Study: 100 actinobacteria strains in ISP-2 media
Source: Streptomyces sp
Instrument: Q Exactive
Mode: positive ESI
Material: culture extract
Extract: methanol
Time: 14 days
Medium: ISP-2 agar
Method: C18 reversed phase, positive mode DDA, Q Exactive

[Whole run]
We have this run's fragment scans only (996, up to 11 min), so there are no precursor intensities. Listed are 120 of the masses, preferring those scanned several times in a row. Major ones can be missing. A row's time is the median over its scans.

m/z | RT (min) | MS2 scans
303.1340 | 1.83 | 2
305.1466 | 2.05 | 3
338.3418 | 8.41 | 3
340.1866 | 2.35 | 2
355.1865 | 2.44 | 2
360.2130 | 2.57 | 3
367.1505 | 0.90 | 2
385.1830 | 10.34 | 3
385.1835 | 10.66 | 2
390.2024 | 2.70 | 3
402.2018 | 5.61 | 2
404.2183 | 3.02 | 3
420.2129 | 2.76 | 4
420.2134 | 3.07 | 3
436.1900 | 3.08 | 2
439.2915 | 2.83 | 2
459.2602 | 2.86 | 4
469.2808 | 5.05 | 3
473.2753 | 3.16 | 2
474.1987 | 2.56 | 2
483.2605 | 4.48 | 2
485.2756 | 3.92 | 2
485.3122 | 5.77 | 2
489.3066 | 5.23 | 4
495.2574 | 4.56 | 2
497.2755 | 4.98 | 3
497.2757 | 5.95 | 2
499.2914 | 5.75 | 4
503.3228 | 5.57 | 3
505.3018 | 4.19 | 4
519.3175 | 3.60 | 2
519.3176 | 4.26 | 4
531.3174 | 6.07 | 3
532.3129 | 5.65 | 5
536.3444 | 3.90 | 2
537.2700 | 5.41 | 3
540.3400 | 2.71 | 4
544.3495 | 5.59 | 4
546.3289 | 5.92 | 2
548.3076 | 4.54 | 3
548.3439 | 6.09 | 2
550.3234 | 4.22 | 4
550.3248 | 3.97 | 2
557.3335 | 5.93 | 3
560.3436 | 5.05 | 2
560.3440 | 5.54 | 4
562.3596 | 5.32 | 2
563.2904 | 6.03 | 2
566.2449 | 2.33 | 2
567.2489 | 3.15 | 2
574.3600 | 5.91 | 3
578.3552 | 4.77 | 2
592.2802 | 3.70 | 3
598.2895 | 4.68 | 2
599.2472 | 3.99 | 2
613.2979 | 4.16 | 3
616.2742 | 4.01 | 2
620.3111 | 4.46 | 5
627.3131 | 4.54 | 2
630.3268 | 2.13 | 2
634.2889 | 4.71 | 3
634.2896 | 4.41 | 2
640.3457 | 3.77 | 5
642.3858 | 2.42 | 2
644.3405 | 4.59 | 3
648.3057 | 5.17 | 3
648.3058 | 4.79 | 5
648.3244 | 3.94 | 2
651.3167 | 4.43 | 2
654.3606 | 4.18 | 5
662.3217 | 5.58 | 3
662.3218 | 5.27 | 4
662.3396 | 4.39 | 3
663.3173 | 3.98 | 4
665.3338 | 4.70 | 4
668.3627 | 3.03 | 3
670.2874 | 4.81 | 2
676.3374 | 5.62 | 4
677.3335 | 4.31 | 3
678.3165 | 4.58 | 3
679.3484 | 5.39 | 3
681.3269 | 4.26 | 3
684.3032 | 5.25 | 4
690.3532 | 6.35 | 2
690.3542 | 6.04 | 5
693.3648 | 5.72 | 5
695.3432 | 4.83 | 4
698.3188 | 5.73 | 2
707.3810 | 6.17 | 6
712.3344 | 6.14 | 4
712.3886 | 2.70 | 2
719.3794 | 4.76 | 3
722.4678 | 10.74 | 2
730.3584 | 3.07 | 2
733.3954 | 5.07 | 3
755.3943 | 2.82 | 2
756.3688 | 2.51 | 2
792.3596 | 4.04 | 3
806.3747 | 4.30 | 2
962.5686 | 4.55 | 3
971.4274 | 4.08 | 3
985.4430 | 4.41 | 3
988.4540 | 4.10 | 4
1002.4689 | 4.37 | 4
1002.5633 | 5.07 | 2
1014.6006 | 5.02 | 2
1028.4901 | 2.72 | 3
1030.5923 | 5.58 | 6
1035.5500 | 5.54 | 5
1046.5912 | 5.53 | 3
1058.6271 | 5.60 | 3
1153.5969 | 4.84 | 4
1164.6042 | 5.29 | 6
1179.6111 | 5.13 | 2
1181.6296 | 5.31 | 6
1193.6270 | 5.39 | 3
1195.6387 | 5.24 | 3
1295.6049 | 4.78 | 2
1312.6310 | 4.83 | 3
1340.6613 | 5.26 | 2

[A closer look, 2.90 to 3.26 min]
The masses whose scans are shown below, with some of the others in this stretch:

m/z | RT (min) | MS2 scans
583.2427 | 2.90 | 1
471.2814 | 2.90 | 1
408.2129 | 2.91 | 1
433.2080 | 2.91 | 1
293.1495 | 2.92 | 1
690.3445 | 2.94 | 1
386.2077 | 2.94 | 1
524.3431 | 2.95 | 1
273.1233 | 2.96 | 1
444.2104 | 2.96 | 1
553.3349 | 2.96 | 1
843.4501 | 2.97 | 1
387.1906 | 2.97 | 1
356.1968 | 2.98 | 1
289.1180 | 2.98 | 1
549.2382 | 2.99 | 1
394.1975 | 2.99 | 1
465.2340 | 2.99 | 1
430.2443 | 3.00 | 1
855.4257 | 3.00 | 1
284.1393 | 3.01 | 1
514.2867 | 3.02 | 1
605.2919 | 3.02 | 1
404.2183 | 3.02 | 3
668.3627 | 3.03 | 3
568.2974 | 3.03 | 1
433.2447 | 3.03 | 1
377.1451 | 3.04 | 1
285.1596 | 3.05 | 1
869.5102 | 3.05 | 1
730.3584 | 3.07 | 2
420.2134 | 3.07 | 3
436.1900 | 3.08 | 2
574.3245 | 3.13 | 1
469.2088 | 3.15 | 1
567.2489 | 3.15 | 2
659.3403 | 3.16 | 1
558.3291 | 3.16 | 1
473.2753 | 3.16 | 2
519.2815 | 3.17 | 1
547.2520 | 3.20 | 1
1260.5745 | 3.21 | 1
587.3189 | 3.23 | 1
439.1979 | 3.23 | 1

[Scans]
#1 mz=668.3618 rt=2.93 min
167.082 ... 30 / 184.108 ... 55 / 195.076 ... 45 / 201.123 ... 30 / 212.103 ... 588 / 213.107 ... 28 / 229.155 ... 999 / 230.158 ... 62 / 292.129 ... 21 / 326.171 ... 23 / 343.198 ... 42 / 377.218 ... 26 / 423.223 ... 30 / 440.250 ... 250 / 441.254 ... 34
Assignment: Likely formula C30H49N7O10 ([M+H]+, ion C30H50N7O10+). Estimated probability 1.00. Likely class: Peptidomimetics.
Peak formulas, by exact mass:
  184.108: C8H14N3O2+
  195.076: C9H11N2O3+
  212.103: C9H14N3O3+
  229.155: C11H21N2O3+

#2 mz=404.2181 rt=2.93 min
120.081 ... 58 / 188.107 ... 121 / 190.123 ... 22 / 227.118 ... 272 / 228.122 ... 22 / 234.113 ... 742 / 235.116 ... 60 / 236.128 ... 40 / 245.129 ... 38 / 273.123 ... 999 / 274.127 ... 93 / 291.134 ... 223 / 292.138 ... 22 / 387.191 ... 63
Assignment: Composition C21H30N3O5+; not identified further. Estimated probability 0.99. Likely class: Carboxylic acids and derivatives.
Peak formulas, by exact mass:
  188.107: C12H14NO+
  227.118: C14H15N2O+
  234.113: C13H16NO3+
  273.123: C15H17N2O3+
  291.134: C15H19N2O4+
  387.191: C21H27N2O5+

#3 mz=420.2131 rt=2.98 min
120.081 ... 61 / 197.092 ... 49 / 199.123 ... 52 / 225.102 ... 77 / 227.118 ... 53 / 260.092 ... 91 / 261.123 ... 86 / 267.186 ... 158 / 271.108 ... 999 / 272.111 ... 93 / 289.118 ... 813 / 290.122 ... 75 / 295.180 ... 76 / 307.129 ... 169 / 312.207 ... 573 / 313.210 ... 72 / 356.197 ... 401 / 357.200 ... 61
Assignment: Likely formula C21H29N3O6 ([M+H]+, ion C21H30N3O6+). Estimated probability 0.83.
Peak formulas, by exact mass:
  197.092: C9H13N2O3+
  199.123: C13H15N2+
  225.102: C14H13N2O+
  227.118: C14H15N2O+
  260.092: C14H14NO4+
  261.123: C14H17N2O3+
  267.186: C18H23N2+
  271.108: C15H15N2O3+
  289.118: C15H17N2O4+
  295.180: C19H23N2O+
  307.129: C15H19N2O5+
  312.207: C19H26N3O+
  356.197: C20H26N3O3+

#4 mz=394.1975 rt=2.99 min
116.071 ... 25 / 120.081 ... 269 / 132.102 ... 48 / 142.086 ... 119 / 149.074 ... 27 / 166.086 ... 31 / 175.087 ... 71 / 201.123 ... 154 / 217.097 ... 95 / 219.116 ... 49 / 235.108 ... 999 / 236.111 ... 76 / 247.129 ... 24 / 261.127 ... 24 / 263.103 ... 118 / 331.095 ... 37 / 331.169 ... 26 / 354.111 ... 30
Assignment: Likely formula C19H27N3O6 ([M+H]+, ion C19H28N3O6+). Estimated probability 0.96.
Structure candidates for C19H27N3O6 [M+H]+, most likely first:
  Asp-Phe-Leu, CC(C)CC(NC(=O)C(Cc1ccccc1)NC(=O)C(N)CC(=O)O)C(=O)O (0.11)
  Asp-Phe-Ile, CCC(C)C(NC(=O)C(Cc1ccccc1)NC(=O)C(N)CC(=O)O)C(=O)O (0.08)
  none of these (0.81)
Peak formulas, by exact mass:
  132.102: C6H14NO2+
  142.086: C7H12NO2+
  175.087: C10H11N2O+
  201.123: C9H17N2O3+
  217.097: C12H13N2O2+
  219.116: C17H15+
  235.108: C12H15N2O3+
  263.103: C13H15N2O4+

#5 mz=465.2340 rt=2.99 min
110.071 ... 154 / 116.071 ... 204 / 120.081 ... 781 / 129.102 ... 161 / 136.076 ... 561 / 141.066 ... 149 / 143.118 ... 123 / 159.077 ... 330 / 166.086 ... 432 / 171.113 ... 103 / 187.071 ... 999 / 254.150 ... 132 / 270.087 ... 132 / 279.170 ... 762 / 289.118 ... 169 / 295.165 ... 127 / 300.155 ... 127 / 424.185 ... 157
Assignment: Likely formula C22H32N4O7 ([M+H]+, ion C22H33N4O7+). Estimated probability 0.98.
Structure candidates for C22H32N4O7 [M+H]+, most likely first:
  CC(C)CC(NC(=O)C(CCC(=O)O)NC(=O)CN)C(=O)NC(Cc1ccccc1)C(=O)O (in silico) (0.07)
  CC(C)CC(NC(=O)CNC(=O)C(N)CCC(=O)O)C(=O)NC(Cc1ccccc1)C(=O)O (in silico) (0.05)
  none of these (0.88)
Peak formulas, by exact mass:
  110.071: C5H8N3+
  116.071: C5H10NO2+
  129.102: C6H13N2O+
  136.076: C8H10NO+
  141.066: C6H9N2O2+
  143.118: C7H15N2O+
  159.077: C6H11N2O3+
  166.086: C9H12NO2+
  171.113: C8H15N2O2+
  187.071: C7H11N2O4+
  254.150: C12H20N3O3+
  270.087: C16H14O4+•
  279.170: C15H23N2O3+
  289.118: C15H17N2O4+
  295.165: C15H23N2O4+
  300.155: C13H22N3O5+

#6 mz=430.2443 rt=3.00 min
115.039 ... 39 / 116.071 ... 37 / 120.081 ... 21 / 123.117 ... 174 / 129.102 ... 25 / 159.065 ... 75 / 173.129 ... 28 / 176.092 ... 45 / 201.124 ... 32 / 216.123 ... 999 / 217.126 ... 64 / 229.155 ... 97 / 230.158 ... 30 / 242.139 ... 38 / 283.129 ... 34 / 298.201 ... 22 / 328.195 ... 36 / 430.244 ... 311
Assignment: Likely COC(=O)CCC(=O)OCCN1C(C)(C)CC(OC(=O)CCC(=O)OC)CC1(C)C (C21H35NO8, [M+H]+). Estimated probability 0.75.
Structure candidates for C21H35NO8 [M+H]+, most likely first:
  COC(=O)CCC(=O)OCCN1C(C)(C)CC(OC(=O)CCC(=O)OC)CC1(C)C (0.75)
  none of these (0.25)
Peak formulas, by exact mass:
  123.117: C9H15+
  159.065: C7H11O4+ from *CCOC(=O)CCC(=O)OC
  176.092: C7H14NO4+
  216.123: C10H18NO4+
  430.244: C21H36NO8+ (precursor)

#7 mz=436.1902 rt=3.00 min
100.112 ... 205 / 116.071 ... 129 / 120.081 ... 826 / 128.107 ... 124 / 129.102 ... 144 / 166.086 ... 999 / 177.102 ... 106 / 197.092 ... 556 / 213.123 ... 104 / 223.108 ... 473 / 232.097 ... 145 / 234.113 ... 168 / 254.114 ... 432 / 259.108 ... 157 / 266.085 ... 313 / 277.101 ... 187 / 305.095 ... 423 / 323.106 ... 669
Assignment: Ion formula probably C21H30N3O5S+. Estimated probability 0.63.
Peak formulas, by exact mass:
  100.112: C6H14N+
  116.071: C5H10NO2+
  128.107: C7H14NO+
  129.102: C6H13N2O+
  166.086: C9H12NO2+
  177.102: C10H13N2O+
  197.092: C9H13N2O3+
  213.123: C10H17N2O3+
  223.108: C11H15N2O3+
  232.097: C13H14NO3+
  234.113: C13H16NO3+
  254.114: C11H16N3O4+
  259.108: C14H15N2O3+
  266.085: C13H16NO3S+
  277.101: C14H17N2O2S+
  305.095: C15H17N2O3S+
  323.106: C15H19N2O4S+

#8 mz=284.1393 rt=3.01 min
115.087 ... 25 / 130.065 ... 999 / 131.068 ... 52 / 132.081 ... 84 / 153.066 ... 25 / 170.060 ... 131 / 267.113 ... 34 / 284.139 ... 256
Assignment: [M+H]+ of cyclo(L-Trp-L-Pro) (C16H17N3O2); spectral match. c1ccc2[nH]cc(CC3NC(=O)C4CCCN4C3=O)c2c1. Class: Carboxylic acids and derivatives.
Peak formulas, by exact mass:
  115.087: C5H11N2O+
  130.065: C9H8N+ indolylmethyl (quinolinium)
  132.081: C9H10N+ from *Cc1c[nH]c2ccccc12
  153.066: C7H9N2O2+ from *C1NC(=O)C2CCCN2C1=O
  170.060: C11H8NO+
  284.139: C16H18N3O2+ (precursor)

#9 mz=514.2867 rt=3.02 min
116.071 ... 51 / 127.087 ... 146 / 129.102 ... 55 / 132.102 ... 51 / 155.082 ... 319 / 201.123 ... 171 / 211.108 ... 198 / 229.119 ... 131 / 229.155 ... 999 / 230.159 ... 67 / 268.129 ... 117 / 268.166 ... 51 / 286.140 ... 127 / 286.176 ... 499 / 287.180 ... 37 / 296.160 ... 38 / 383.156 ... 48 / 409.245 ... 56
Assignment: Likely formula C23H39N5O8 ([M+H]+, ion C23H40N5O8+). Estimated probability 0.94. Likely class: Polypeptides.
Peak formulas, by exact mass:
  116.071: C5H10NO2+
  127.087: C6H11N2O+
  129.102: C6H13N2O+
  132.102: C6H14NO2+
  155.082: C7H11N2O2+
  201.123: C9H17N2O3+
  211.108: C10H15N2O3+
  229.119: C10H17N2O4+
  229.155: C11H21N2O3+
  268.129: C12H18N3O4+
  268.166: C13H22N3O3+
  286.140: C12H20N3O5+
  286.176: C13H24N3O4+
  383.156: C16H23N4O7+
  409.245: C20H33N4O5+

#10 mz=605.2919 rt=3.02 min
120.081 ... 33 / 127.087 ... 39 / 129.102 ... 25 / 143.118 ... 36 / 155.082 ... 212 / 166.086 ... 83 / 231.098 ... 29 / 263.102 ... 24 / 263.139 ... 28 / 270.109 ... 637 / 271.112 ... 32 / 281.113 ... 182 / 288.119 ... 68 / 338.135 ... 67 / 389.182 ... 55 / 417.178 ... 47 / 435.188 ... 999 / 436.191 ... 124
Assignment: Likely formula C28H40N6O9 ([M+H]+, ion C28H41N6O9+). Estimated probability 0.99.
Peak formulas, by exact mass:
  155.082: C7H11N2O2+
  166.086: C9H12NO2+
  270.109: C11H16N3O5+
  288.119: C11H18N3O6+
  338.135: C15H20N3O6+
  417.178: C20H25N4O6+
  435.188: C20H27N4O7+

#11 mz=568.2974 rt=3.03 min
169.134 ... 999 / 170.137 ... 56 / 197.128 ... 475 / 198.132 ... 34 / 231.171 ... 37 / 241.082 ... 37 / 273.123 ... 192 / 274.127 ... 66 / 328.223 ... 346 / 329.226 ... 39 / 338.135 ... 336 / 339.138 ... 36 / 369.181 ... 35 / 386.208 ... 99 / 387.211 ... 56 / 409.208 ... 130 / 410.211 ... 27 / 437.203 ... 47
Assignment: Likely formula C26H41N5O9 ([M+H]+, ion C26H42N5O9+). Estimated probability 0.95. Likely class: Polypeptides.
Structure candidates for C26H41N5O9 [M+H]+, most likely first:
  CC(C)CC(NC(=O)C(NC(=O)C1CCCN1C(=O)C(CCC(=O)O)NC(=O)C1CCC(=O)N1)C(C)C)C(=O)O (in silico) (0.08)
  CCC(C)C(NC(=O)C(NC(=O)C1CCCN1C(=O)C(CCC(=O)O)NC(=O)C1CCC(=O)N1)C(C)C)C(=O)O (in silico) (0.03)
  none of these (0.89)
Peak formulas, by exact mass:
  169.134: C9H17N2O+
  197.128: C10H17N2O2+
  273.123: C15H17N2O3+
  328.223: C16H30N3O4+
  338.135: C15H20N3O6+
  386.208: C21H28N3O4+
  409.208: C19H29N4O6+
  437.203: C20H29N4O7+

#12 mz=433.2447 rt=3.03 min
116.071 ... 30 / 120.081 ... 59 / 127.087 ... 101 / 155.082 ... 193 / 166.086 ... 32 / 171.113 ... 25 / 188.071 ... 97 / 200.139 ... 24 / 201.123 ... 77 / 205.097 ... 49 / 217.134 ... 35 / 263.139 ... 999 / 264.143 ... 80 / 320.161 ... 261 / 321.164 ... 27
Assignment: By mass alone: 155.082 C7H11N2O2+, 127.087 C6H11N2O+. Formula candidates: C22H33N4O5+ 0.17. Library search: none.

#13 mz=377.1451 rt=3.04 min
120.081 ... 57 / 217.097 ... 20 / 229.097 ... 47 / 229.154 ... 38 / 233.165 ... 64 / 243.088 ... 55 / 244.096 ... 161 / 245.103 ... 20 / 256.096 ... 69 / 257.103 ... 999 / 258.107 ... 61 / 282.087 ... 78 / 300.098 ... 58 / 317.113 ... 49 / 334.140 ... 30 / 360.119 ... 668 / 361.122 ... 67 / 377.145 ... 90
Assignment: Likely Riboflavin, Cc1cc2nc3c(=O)[nH]c(=O)nc-3n(CC(O)C(O)C(O)CO)c2cc1C (C17H20N4O6, [M+H]+). Estimated probability 0.80. Likely class: Pteridines and derivatives.
Structure candidates for C17H20N4O6 [M+H]+, most likely first:
  Riboflavin, Cc1cc2nc3c(=O)[nH]c(=O)nc-3n(CC(O)C(O)C(O)CO)c2cc1C (0.80)
  none of these (0.20)
Peak formulas, by exact mass:
  229.097: C13H13N2O2+
  233.165: C14H21N2O+
  243.088: C12H11N4O2+ from *n1c2nc(=O)[nH]c(=O)c-2nc2cc(C)c(C)cc21
  282.087: C15H12N3O3+
  300.098: C15H14N3O4+
  317.113: C16H17N2O5+
  360.119: C17H18N3O6+
  377.145: C17H21N4O6+ (precursor)

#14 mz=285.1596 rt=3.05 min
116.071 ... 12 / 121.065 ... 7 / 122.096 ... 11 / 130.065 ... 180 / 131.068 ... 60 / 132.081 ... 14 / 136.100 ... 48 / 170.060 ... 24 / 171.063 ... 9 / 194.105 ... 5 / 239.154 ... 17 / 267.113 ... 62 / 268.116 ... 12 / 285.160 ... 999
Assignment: Ion formula probably C17H21N2O2+. This scan alone may not settle the call. Estimated probability 0.72.
Structure candidates for C17H20N2O2 [M+H]+, most likely first:
  tropicamide, CCN(Cc1ccncc1)C(=O)C(CO)c1ccccc1 (0.10)
  none of these (0.90)
Peak formulas, by exact mass:
  116.071: C5H10NO2+
  121.065: C8H9O+
  122.096: C8H12N+
  130.065: C9H8N+
  132.081: C9H10N+
  136.100: C8H12N2+•
  170.060: C11H8NO+
  239.154: C16H19N2+
  285.160: C17H21N2O2+ (precursor)

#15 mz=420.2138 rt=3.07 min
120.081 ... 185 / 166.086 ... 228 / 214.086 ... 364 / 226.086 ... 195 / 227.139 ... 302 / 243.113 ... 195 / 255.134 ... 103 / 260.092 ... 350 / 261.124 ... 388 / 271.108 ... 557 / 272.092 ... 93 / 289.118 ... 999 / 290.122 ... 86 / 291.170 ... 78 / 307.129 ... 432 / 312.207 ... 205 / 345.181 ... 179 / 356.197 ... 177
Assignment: Likely formula C21H29N3O6 ([M+H]+, ion C21H30N3O6+). Estimated probability 0.84.
Peak formulas, by exact mass:
  166.086: C9H12NO2+
  214.086: C13H12NO2+
  226.086: C14H12NO2+
  227.139: C11H19N2O3+
  243.113: C14H15N2O2+
  255.134: C12H19N2O4+
  260.092: C14H14NO4+
  261.124: C14H17N2O3+
  271.108: C15H15N2O3+
  272.092: C15H14NO4+
  289.118: C15H17N2O4+
  291.170: C16H23N2O3+
  307.129: C15H19N2O5+
  312.207: C19H26N3O+
  345.181: C19H25N2O4+
  356.197: C20H26N3O3+

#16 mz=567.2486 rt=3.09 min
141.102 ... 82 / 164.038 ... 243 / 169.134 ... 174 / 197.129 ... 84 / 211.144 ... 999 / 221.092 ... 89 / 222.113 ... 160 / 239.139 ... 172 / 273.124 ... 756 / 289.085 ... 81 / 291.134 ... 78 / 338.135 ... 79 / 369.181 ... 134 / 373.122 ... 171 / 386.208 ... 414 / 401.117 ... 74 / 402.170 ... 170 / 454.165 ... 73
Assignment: By mass alone: 169.134 C9H17N2O+, 141.102 C7H13N2O+. Formula candidates: C34H35N2O6+ 0.16. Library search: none.

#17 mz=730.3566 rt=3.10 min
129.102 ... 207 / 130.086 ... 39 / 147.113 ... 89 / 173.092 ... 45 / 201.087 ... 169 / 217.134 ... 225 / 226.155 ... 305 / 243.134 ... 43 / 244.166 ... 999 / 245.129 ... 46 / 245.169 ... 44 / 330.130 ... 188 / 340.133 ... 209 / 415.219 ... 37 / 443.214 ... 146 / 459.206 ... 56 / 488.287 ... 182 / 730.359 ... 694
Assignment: Likely formula C35H51N7O8S ([M+H]+, ion C35H52N7O8S+). Estimated probability 0.92.
Structure candidates for C35H51N7O8S [M+H]+, most likely first:
  CSCCC(NC(=O)C1CCC(=O)N1)C(=O)N1CCCC1C(=O)NC(Cc1ccccc1)C(=O)N1CCCC1C(=O)NC(CCCCN)C(=O)O (in silico) (0.23)
  none of these (0.77)
Peak formulas, by exact mass:
  129.102: C6H13N2O+
  147.113: C6H15N2O2+
  173.092: C7H13N2O3+
  201.087: C8H13N2O4+
  217.134: C13H17N2O+
  226.155: C11H20N3O2+
  244.166: C11H22N3O3+
  245.129: C14H17N2O2+
  730.359: C35H52N7O8S+ (precursor)

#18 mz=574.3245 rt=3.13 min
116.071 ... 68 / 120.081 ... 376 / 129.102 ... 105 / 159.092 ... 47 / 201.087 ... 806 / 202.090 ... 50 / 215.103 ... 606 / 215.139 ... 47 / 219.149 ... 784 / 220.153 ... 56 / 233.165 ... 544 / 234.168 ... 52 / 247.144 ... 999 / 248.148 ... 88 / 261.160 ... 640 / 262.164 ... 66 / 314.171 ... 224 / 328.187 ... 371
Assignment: Ion formula probably C29H44N5O7+. Estimated probability 0.66.
Peak formulas, by exact mass:
  116.071: C5H10NO2+
  129.102: C6H13N2O+
  159.092: C10H11N2+
  201.087: C8H13N2O4+
  215.103: C9H15N2O4+
  215.139: C10H19N2O3+
  219.149: C13H19N2O+
  233.165: C14H21N2O+
  247.144: C14H19N2O2+
  261.160: C15H21N2O2+
  314.171: C14H24N3O5+
  328.187: C15H26N3O5+

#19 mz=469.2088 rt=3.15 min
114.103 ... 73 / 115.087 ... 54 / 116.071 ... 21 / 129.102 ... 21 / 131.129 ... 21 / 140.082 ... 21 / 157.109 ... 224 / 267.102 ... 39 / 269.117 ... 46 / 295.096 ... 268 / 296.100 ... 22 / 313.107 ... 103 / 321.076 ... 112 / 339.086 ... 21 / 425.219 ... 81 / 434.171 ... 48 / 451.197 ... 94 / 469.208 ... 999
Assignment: Likely formula C24H28N4O6 ([M+H]+, ion C24H29N4O6+). Estimated probability 0.86.
Peak formulas, by exact mass:
  114.103: C5H12N3+
  115.087: C5H11N2O+
  116.071: C5H10NO2+
  129.102: C6H13N2O+
  131.129: C5H15N4+
  140.082: C6H10N3O+
  157.109: C6H13N4O+
  267.102: C17H15O3+
  269.117: C17H17O3+
  295.096: C18H15O4+
  313.107: C18H17O5+
  321.076: C19H13O5+
  339.086: C19H15O6+
  425.219: C23H29N4O4+
  434.171: C24H24N3O5+
  451.197: C24H27N4O5+
  469.208: C24H29N4O6+ (precursor)

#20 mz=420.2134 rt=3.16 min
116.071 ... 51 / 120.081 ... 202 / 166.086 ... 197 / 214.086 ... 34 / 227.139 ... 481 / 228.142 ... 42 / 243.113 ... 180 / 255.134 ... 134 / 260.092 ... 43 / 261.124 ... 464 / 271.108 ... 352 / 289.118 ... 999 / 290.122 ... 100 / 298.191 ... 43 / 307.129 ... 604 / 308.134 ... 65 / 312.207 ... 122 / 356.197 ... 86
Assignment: Likely formula C21H29N3O6 ([M+H]+, ion C21H30N3O6+). Estimated probability 0.84.
Peak formulas, by exact mass:
  116.071: C5H10NO2+
  166.086: C9H12NO2+
  227.139: C11H19N2O3+
  243.113: C14H15N2O2+
  255.134: C12H19N2O4+
  260.092: C14H14NO4+
  261.124: C14H17N2O3+
  271.108: C15H15N2O3+
  289.118: C15H17N2O4+
  298.191: C18H24N3O+
  307.129: C15H19N2O5+
  312.207: C19H26N3O+
  356.197: C20H26N3O3+

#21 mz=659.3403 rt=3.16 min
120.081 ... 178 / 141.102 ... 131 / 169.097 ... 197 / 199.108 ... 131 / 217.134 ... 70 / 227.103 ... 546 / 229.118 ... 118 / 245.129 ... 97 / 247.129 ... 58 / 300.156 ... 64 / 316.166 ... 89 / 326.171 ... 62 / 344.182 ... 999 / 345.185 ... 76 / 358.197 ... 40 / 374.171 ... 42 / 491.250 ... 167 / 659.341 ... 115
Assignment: Likely formula C32H46N6O9 ([M+H]+, ion C32H47N6O9+). Estimated probability 0.99. Likely class: Carboxylic acids and derivatives.
Structure candidates for C32H46N6O9 [M+H]+, most likely first:
  CC(N)C(=O)N1CCCC1C(=O)NC(Cc1ccccc1)C(=O)N1CCCC1C(=O)NC(CCC(=O)O)C(=O)NC(C(=O)O)C(C)C (in silico) (0.23)
  none of these (0.77)
Peak formulas, by exact mass:
  141.102: C7H13N2O+
  169.097: C8H13N2O2+
  199.108: C9H15N2O3+
  217.134: C13H17N2O+
  245.129: C14H17N2O2+
  247.129: C10H19N2O5+
  300.156: C13H22N3O5+
  316.166: C17H22N3O3+
  326.171: C15H24N3O5+
  344.182: C15H26N3O6+
  358.197: C16H28N3O6+
  374.171: C19H24N3O5+
  491.250: C24H35N4O7+
  659.341: C32H47N6O9+ (precursor)

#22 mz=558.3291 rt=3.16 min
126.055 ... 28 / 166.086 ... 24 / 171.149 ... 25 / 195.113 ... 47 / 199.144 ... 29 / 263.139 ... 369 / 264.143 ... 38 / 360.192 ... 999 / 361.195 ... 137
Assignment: [M+H]+ of C29H43N5O6; probably CC(C)C(N)C(=O)NC(C(=O)N1CCCC1C(=O)N1CCCC1C(=O)NC(Cc1ccccc1)C(=O)O)C(C)C or a near isomer. Estimated probability 0.78. Likely class: Polypeptides.
Peak formulas, by exact mass:
  195.113: C10H15N2O2+
  263.139: C14H19N2O3+
  360.192: C19H26N3O4+

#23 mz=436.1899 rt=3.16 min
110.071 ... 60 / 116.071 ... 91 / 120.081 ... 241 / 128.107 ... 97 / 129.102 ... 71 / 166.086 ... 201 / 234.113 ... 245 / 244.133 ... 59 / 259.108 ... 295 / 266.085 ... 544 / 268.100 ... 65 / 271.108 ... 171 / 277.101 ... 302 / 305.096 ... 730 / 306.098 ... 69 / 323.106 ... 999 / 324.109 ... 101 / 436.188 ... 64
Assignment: Ion formula probably C21H30N3O5S+. Estimated probability 0.60.
Peak formulas, by exact mass:
  110.071: C5H8N3+
  116.071: C5H10NO2+
  128.107: C7H14NO+
  129.102: C6H13N2O+
  166.086: C9H12NO2+
  234.113: C13H16NO3+
  244.133: C15H18NO2+
  259.108: C14H15N2O3+
  266.085: C13H16NO3S+
  268.100: C13H18NO3S+
  271.108: C15H15N2O3+
  277.101: C14H17N2O2S+
  305.096: C15H17N2O3S+
  323.106: C15H19N2O4S+
  436.188: C21H30N3O5S+ (precursor)

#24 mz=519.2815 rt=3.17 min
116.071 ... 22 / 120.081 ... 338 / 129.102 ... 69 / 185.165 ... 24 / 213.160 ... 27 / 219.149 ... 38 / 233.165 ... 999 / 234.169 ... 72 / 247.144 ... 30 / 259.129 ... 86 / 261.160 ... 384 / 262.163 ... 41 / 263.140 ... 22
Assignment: Composition C26H39N4O7+; not identified further. Estimated probability 0.94.
Peak formulas, by exact mass:
  129.102: C6H13N2O+
  233.165: C14H21N2O+
  259.129: C11H19N2O5+
  261.160: C15H21N2O2+

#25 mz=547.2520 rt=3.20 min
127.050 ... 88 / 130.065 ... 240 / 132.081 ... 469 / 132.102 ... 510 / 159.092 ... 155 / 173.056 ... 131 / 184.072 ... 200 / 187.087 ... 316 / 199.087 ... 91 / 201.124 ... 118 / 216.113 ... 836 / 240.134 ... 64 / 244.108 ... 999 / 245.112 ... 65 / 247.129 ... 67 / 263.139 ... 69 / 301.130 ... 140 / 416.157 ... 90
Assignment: Ion formula probably C25H35N6O8+. Estimated probability 0.81. Likely class: Polypeptides.
Peak formulas, by exact mass:
  127.050: C5H7N2O2+
  130.065: C9H8N+
  132.081: C9H10N+
  132.102: C6H14NO2+
  159.092: C10H11N2+
  173.056: C6H9N2O4+
  184.072: C7H10N3O3+
  187.087: C11H11N2O+
  199.087: C12H11N2O+
  201.124: C9H17N2O3+
  216.113: C12H14N3O+
  240.134: C11H18N3O3+
  244.108: C13H14N3O2+
  263.139: C14H19N2O3+
  416.157: C19H22N5O6+

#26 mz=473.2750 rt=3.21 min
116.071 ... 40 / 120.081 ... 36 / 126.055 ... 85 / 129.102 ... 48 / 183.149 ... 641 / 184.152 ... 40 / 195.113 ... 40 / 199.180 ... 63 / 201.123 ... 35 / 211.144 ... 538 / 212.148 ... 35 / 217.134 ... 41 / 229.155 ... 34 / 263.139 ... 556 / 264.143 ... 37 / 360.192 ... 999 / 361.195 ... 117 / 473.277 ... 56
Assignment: Likely formula C25H36N4O5 ([M+H]+, ion C25H37N4O5+). Estimated probability 0.96. Likely class: Polypeptides.
Structure candidates for C25H36N4O5 [M+H]+, most likely first:
  CCC(C)C(N)C(=O)N1CCCC1C(=O)N1CCCC1C(=O)NC(Cc1ccccc1)C(=O)O (in silico) (0.06)
  CC(C)CC(N)C(=O)N1CCCC1C(=O)N1CCCC1C(=O)NC(Cc1ccccc1)C(=O)O (in silico) (0.05)
  none of these (0.89)
Peak formulas, by exact mass:
  116.071: C5H10NO2+
  126.055: C6H8NO2+
  129.102: C6H13N2O+
  183.149: C10H19N2O+
  195.113: C10H15N2O2+
  199.180: C11H23N2O+
  211.144: C11H19N2O2+
  217.134: C13H17N2O+
  263.139: C14H19N2O3+
  360.192: C19H26N3O4+
  473.277: C25H37N4O5+ (precursor)

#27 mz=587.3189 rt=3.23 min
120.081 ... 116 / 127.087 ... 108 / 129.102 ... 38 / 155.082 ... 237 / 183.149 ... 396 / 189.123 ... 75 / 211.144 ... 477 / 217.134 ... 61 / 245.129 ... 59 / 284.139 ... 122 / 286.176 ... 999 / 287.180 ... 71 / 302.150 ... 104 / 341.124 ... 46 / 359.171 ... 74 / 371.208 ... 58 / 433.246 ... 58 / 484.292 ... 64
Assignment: Likely formula C29H42N6O7 ([M+H]+, ion C29H43N6O7+). Estimated probability 0.97. Likely class: Polypeptides.
Structure candidates for C29H42N6O7 [M+H]+, most likely first:
  CC(C)CC(NC(=O)C1CCCN1C(=O)C(Cc1ccccc1)NC(=O)C1CCCN1C(=O)CN)C(=O)NCC(=O)O (in silico) (0.13)
  CCC(C)C(NC(=O)C1CCCN1C(=O)C(Cc1ccccc1)NC(=O)C1CCCN1C(=O)CN)C(=O)NCC(=O)O (in silico) (0.06)
  none of these (0.81)
Peak formulas, by exact mass:
  127.087: C6H11N2O+
  155.082: C7H11N2O2+
  183.149: C10H19N2O+
  189.123: C8H17N2O3+
  211.144: C11H19N2O2+
  217.134: C13H17N2O+
  245.129: C14H17N2O2+
  284.139: C16H18N3O2+
  286.176: C13H24N3O4+
  302.150: C16H20N3O3+
  341.124: C17H17N4O4+
  359.171: C18H23N4O4+
  433.246: C22H33N4O5+
  484.292: C26H38N5O4+

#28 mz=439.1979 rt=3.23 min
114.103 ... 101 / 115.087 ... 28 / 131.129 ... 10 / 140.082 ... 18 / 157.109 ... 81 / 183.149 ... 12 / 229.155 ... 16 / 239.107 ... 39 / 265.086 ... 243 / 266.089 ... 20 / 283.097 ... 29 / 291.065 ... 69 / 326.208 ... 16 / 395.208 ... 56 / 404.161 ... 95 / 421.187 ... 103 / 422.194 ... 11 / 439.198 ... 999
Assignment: Likely formula C23H26N4O5 ([M+H]+, ion C23H27N4O5+). Estimated probability 0.82.
Structure candidates for C23H26N4O5 [M+H]+, most likely first:
  NC(N)=NCCCCNC(=O)C=Cc1ccc2c(c1)C(C(=O)O)C(c1ccc(O)cc1)O2 (0.09)
  NC(N)=NCCCCNC(=O)C1c2cc(C=CC(=O)O)ccc2OC1c1ccc(O)cc1 (0.09)
  N=C(N)NCCCCNC(=O)C1C(=Cc2ccc(O)cc2)C(=O)OC1c1ccc(O)cc1 (in silico) (0.03)
  none of these (0.79)
Peak formulas, by exact mass:
  114.103: C5H12N3+
  115.087: C5H11N2O+
  131.129: C5H15N4+
  140.082: C6H10N3O+
  157.109: C6H13N4O+
  183.149: C10H19N2O+
  229.155: C11H21N2O3+
  239.107: C16H15O2+
  265.086: C17H13O3+
  283.097: C17H15O4+
  291.065: C18H11O4+
  395.208: C22H27N4O3+
  404.161: C23H22N3O4+
  421.187: C23H25N4O4+
  439.198: C23H27N4O5+ (precursor)

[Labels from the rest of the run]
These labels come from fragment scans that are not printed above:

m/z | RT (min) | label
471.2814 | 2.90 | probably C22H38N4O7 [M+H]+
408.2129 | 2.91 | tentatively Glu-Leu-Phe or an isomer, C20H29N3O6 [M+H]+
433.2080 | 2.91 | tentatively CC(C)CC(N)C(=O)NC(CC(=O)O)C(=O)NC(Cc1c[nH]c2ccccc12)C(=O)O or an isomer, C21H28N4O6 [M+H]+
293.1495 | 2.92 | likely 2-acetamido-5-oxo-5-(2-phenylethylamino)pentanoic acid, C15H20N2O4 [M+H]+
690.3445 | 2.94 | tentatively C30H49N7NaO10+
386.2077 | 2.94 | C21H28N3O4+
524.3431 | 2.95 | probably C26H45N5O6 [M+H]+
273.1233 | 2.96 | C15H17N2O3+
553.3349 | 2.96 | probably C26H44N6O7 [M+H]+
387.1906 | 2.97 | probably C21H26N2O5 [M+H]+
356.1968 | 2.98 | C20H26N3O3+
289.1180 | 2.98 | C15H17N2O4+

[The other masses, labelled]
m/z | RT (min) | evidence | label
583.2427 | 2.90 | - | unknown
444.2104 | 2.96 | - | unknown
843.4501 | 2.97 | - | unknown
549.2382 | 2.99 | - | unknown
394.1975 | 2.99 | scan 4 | probably C19H27N3O6 [M+H]+
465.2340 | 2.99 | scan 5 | probably C22H32N4O7 [M+H]+
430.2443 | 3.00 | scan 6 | likely COC(=O)CCC(=O)OCCN1C(C)(C)CC(OC(=O)CCC(=O)OC)CC1(C)C, C21H35NO8 [M+H]+, usually a lab contaminant
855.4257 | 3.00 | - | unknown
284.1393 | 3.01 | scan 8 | putatively cyclo(L-Trp-L-Pro), C16H17N3O2 [M+H]+
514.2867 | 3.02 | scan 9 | probably C23H39N5O8 [M+H]+
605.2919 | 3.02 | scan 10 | probably C28H40N6O9 [M+H]+
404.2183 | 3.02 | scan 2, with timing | probably [M+NH4]+ of the molecule that gives 387.1906 (C21H26N2O5)
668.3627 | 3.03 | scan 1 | probably C30H49N7O10 [M+H]+
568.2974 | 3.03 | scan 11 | probably C26H41N5O9 [M+H]+
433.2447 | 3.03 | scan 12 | unknown
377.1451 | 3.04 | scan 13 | likely Riboflavin, C17H20N4O6 [M+H]+
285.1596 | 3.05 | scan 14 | tentatively C17H21N2O2+
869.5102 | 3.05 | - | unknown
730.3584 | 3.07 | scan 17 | probably C35H51N7O8S [M+H]+
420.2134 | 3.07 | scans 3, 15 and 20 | probably C21H29N3O6 [M+H]+
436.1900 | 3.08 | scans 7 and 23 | tentatively C21H30N3O5S+
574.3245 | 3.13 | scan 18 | tentatively C29H44N5O7+
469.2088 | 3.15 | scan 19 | probably C24H28N4O6 [M+H]+
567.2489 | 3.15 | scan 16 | unknown
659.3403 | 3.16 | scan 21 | probably C32H46N6O9 [M+H]+
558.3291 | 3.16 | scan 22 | likely CC(C)C(N)C(=O)NC(C(=O)N1CCCC1C(=O)N1CCCC1C(=O)NC(Cc1ccccc1)C(=O)O)C(C)C or an isomer, C29H43N5O6 [M+H]+
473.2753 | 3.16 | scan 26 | probably C25H36N4O5 [M+H]+
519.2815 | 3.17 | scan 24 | C26H39N4O7+
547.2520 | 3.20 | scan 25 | tentatively C25H35N6O8+
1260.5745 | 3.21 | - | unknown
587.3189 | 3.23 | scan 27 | probably C29H42N6O7 [M+H]+
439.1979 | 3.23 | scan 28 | probably C23H26N4O5 [M+H]+

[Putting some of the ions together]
- At 2.97 min, 2 masses probably come from one molecule, C21H26N2O5: 387.1906 [M+H]+ and 404.2183 [M+NH4]+.